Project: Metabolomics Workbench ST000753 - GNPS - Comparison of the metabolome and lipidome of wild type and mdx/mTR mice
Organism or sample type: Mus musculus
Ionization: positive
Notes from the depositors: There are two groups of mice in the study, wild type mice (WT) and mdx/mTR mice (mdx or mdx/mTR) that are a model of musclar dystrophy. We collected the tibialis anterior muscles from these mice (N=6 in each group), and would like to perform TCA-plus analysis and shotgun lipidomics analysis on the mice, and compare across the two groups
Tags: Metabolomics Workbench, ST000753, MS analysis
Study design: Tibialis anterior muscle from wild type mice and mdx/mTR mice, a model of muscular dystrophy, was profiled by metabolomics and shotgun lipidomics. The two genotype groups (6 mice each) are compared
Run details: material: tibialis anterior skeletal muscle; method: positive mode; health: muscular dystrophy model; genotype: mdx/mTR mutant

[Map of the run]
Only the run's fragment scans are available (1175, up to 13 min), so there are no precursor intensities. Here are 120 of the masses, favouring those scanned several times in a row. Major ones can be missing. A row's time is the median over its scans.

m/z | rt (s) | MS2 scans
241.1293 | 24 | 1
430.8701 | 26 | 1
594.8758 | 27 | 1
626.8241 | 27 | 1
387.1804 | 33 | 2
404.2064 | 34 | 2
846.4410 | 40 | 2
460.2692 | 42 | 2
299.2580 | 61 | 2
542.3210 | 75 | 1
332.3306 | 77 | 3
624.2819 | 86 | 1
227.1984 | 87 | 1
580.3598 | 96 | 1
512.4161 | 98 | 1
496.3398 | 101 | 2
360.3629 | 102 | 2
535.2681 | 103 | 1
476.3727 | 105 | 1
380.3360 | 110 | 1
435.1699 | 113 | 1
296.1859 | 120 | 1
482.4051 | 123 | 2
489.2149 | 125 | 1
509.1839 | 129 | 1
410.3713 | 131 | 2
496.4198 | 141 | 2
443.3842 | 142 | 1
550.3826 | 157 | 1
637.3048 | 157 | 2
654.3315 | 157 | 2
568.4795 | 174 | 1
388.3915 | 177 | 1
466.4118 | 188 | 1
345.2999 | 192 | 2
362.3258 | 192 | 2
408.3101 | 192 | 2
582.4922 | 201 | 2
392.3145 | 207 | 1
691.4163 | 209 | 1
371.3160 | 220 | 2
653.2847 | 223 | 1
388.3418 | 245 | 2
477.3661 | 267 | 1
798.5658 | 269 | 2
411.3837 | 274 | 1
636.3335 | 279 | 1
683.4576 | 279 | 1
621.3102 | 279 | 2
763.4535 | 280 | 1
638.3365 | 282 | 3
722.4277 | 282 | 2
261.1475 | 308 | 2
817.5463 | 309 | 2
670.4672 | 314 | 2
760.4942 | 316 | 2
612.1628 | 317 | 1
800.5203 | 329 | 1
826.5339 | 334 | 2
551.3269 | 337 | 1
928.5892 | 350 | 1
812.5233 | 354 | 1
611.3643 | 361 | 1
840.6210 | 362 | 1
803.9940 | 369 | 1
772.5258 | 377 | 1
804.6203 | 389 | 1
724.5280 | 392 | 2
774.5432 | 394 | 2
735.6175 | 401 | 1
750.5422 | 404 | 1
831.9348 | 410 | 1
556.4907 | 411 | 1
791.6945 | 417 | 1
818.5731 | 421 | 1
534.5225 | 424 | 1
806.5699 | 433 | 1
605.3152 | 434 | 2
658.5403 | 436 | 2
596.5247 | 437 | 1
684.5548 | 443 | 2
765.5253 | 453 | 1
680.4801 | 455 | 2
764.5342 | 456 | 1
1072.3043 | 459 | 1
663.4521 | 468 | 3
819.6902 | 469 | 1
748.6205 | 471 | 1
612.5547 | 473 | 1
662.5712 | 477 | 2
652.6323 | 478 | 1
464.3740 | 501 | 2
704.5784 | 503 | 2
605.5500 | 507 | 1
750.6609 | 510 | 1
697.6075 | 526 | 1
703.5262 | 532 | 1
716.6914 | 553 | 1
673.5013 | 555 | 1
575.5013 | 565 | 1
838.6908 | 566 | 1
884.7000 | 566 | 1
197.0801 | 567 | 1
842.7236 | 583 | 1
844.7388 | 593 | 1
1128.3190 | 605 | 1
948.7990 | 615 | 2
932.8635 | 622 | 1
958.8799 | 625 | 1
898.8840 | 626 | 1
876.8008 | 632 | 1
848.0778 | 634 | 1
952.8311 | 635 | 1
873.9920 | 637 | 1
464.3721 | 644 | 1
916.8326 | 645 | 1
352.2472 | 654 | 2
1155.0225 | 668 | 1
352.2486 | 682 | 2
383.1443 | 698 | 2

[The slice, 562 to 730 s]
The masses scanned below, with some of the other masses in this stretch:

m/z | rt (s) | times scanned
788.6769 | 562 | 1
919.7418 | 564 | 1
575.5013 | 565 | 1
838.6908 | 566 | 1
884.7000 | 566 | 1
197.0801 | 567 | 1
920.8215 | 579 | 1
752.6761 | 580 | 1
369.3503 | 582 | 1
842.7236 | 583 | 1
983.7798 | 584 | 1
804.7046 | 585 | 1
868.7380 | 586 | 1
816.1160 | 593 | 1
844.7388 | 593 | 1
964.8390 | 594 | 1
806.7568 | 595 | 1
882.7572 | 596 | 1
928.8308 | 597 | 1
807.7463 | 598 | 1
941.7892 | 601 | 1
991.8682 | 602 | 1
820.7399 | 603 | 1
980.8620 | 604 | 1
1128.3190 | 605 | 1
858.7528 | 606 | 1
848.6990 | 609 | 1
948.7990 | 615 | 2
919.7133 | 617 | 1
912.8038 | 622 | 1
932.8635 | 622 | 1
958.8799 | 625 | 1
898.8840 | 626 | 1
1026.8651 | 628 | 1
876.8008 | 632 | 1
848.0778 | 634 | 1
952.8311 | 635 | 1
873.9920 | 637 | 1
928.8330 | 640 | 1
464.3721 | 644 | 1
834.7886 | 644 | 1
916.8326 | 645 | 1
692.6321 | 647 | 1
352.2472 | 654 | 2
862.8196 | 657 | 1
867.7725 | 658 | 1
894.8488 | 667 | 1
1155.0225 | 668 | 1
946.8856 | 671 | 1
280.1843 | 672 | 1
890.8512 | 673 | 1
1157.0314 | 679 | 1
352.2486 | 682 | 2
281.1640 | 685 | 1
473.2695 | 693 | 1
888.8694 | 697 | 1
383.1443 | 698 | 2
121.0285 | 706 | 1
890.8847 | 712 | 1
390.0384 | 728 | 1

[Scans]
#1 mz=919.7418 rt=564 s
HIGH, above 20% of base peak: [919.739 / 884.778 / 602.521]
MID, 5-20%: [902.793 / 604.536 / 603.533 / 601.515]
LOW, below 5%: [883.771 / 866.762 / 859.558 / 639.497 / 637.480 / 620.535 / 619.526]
Ion formula probably C57H100NaO7+. This ion alone may not settle the call.

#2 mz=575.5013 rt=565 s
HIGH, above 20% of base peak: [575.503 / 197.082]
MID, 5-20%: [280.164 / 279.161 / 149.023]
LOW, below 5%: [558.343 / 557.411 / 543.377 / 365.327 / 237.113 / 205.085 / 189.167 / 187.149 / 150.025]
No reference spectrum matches. No formula scored well.

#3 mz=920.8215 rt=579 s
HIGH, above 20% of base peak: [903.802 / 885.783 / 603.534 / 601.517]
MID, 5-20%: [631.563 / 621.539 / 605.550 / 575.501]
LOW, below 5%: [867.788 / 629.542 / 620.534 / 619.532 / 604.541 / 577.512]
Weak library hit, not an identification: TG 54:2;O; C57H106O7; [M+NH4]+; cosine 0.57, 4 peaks. No formula scored well. Losses from the precursor: H2O + NH3 to 885.783.

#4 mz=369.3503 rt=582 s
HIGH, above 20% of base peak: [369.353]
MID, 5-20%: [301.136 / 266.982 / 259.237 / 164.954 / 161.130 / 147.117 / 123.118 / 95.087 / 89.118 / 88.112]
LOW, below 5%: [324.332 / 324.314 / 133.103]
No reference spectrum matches. No formula scored well. Small ions: 147.117 C11H15+, 88.112 C5H14N+.

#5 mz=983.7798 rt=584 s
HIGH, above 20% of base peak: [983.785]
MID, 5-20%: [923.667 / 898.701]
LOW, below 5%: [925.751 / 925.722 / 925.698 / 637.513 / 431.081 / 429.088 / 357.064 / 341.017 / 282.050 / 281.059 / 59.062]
Ion formula probably C63H103N2O6+. This ion alone may not settle the call. (p = 0.60).
Peak assignments:
- 637.513 = C37H69N2O6+
- 898.701 = C59H94O6+•
- 925.698 = C59H93N2O6+ loss of C4H10
- 925.722 = C61H97O6+ loss of C2H6N2
- 925.751 = C61H99NO5+•
- 983.785 = C63H103N2O6+ precursor

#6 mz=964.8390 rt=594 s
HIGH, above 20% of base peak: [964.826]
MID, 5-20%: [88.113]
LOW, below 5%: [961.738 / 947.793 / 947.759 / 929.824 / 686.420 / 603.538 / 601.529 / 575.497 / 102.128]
Ion formula probably C62H110NO6+. (p = 0.59).
Peak assignments:
- 603.538 = C42H69NO+•
- 964.826 = C62H110NO6+ precursor

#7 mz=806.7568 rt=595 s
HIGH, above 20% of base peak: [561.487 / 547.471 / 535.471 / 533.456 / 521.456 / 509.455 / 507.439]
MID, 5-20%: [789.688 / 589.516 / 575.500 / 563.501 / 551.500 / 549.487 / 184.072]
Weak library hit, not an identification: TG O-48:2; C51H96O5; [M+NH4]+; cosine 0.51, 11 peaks. No formula scored well.

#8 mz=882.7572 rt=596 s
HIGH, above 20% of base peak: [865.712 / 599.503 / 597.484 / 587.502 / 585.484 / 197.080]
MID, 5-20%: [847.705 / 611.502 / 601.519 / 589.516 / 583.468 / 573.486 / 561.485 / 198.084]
The ion is C56H100NO6+. (p = 0.99). Likely class: Glycerolipids.
Peak assignments:
- 197.080 = C10H13O4+
- 561.485 = C36H65O4+
- 573.486 = C37H65O4+
- 583.468 = C38H63O4+
- 585.484 = C38H65O4+
- 587.502 = C38H67O4+
- 589.516 = C38H69O4+
- 597.484 = C39H65O4+
- 599.503 = C39H67O4+
- 601.519 = C39H69O4+
- 611.502 = C40H67O4+

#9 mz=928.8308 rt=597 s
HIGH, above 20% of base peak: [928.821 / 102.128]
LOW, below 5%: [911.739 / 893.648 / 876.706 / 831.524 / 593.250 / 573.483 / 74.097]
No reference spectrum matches. No formula scored well. Small ions: 102.128 C6H16N+, 74.097 C4H12N+.

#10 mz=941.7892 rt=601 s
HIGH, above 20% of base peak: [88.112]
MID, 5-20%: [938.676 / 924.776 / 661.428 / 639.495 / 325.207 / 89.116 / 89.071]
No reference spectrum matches. No formula scored well. Small ions: 89.071 C3H9N2O+, 88.112 C5H14N+.

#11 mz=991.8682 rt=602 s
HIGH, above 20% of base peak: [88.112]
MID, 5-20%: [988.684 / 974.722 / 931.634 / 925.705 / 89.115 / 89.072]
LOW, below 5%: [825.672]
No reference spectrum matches. No formula scored well. Small ions: 89.072 C3H9N2O+, 88.112 C5H14N+.

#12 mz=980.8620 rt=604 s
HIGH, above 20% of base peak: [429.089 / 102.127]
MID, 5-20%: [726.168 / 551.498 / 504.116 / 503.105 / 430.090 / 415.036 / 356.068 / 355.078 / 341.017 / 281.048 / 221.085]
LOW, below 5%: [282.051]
Ion formula probably C63H114NO6+. (p = 0.64)

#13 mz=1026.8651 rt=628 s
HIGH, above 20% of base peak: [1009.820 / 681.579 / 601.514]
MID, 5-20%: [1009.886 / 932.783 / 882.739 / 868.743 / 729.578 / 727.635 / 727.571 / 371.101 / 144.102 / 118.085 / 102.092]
Ion formula probably C62H117NNaO8+. This ion alone may not settle the call. (p = 0.56).
Peak assignments:
- 102.092 = C5H12NO+
- 144.102 = C7H14NO2+
- 601.514 = C37H70NaO4+
- 681.579 = C43H78NaO4+
- 727.571 = C43H78NNaO6+•
- 932.783 = C55H107NNaO8+ loss of C7H10

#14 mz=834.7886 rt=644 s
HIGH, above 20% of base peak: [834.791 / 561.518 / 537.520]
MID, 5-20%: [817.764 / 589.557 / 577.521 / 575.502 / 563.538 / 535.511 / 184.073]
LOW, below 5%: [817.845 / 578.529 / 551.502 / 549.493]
The ion is C53H104NO5+.

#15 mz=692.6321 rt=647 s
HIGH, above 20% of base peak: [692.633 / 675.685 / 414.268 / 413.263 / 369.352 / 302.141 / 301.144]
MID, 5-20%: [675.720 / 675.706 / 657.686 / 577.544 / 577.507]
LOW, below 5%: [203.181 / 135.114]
Ion formula probably C47H82NO2+.

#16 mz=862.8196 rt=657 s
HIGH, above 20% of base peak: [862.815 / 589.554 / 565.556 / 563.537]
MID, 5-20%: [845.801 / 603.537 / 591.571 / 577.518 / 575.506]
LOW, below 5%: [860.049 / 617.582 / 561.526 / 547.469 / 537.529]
C55H104O5, [M+NH4]+: TG O-52:2 or an isomer (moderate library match). Belongs to ether triacylglycerol.
Peak assignments:
- 561.526 = C37H69O3+
- 563.537 = C37H71O3+
- 565.556 = C37H73O3+
- 589.554 = C39H73O3+
- 862.815 = C55H108NO5+ precursor

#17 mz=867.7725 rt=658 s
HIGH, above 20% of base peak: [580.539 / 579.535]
Comes out with scan 16, and the two masses fit one molecule, C55H104O5, as [M+NH4]+ there and [M+Na]+ here. That would make the ion C55H104NaO5+.
Peak assignments:
- 579.535 = C37H71O4+

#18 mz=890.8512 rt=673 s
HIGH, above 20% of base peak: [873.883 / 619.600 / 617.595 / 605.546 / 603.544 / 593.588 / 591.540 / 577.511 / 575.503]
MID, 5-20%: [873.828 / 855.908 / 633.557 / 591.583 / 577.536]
Ion formula probably C57H112NO5+.

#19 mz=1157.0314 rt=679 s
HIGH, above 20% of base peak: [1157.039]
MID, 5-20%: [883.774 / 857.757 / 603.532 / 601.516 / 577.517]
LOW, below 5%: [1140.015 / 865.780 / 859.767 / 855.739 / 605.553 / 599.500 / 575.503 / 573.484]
Ion formula probably C73H136NO8+. What was isolated is the M+2 isotope of that ion.

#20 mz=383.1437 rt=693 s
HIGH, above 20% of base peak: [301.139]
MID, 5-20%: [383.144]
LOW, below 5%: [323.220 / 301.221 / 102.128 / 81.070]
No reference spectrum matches. Formula candidates: C17H23N2O8+, score 0.14.

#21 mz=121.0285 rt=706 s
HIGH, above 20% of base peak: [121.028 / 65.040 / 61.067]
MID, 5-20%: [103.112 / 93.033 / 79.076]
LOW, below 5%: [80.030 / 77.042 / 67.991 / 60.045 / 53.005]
The ion is C7H5O2+.

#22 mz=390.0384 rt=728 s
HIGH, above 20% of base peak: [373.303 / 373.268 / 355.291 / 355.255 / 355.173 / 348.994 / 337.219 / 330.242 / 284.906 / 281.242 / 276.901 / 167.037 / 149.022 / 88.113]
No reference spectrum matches. No formula scored well. Small ions: 88.113 C5H14N+.

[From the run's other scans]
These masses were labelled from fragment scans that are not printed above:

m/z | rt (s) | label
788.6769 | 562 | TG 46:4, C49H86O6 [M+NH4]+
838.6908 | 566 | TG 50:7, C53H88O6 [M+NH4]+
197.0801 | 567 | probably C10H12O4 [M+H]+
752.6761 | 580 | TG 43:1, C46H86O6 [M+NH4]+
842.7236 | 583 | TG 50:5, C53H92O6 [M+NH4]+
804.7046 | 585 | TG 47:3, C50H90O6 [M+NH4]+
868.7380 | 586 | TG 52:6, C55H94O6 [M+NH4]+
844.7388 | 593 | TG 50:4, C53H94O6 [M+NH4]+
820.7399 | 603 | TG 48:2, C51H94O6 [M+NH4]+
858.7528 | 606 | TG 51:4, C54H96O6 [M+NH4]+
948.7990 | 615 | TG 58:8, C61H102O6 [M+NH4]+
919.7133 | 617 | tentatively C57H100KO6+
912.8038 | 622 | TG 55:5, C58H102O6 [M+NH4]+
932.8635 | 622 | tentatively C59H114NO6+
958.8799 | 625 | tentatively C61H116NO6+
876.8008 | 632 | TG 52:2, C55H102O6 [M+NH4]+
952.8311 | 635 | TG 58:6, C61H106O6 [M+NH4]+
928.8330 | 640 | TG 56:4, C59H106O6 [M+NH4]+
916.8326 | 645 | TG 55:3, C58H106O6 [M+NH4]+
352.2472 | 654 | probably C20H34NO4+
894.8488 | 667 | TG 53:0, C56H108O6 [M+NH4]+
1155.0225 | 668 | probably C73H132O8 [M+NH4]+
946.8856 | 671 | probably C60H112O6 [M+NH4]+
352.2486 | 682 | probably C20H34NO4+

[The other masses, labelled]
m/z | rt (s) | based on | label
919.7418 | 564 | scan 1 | tentatively C57H100NaO7+
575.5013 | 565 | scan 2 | unknown
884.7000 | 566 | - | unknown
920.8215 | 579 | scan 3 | unknown
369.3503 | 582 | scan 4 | unknown
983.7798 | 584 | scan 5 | tentatively C63H103N2O6+
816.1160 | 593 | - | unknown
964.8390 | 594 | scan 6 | tentatively C62H110NO6+
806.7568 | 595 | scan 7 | unknown
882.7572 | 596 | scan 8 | C56H100NO6+
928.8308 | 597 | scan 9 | unknown
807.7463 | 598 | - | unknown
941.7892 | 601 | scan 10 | unknown
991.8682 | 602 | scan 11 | unknown
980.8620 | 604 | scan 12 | tentatively C63H114NO6+
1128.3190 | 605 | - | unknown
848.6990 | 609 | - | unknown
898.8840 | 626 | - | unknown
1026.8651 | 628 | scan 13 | tentatively C62H117NNaO8+
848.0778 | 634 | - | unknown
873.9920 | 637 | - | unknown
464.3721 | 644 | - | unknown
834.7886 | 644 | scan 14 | probably C53H104NO5+
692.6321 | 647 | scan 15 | tentatively C47H82NO2+
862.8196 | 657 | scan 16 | tentatively TG O-52:2 or an isomer, C55H104O5 [M+NH4]+
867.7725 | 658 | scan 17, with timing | probably [M+Na]+ of the molecule that gives 862.8196 (tentatively TG O-52:2 or an isomer)
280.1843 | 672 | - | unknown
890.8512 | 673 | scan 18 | tentatively C57H112NO5+
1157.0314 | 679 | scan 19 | perhaps an isotope peak of C73H136NO8+
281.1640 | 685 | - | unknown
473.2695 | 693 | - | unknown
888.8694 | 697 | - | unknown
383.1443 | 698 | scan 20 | unknown
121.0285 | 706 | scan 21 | probably C7H5O2+
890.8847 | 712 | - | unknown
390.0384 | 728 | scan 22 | unknown

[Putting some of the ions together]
- At 657 s, 2 masses probably come from one molecule, tentatively TG O-52:2 or an isomer (C55H104O5): 862.8196 [M+NH4]+ and 867.7725 [M+Na]+.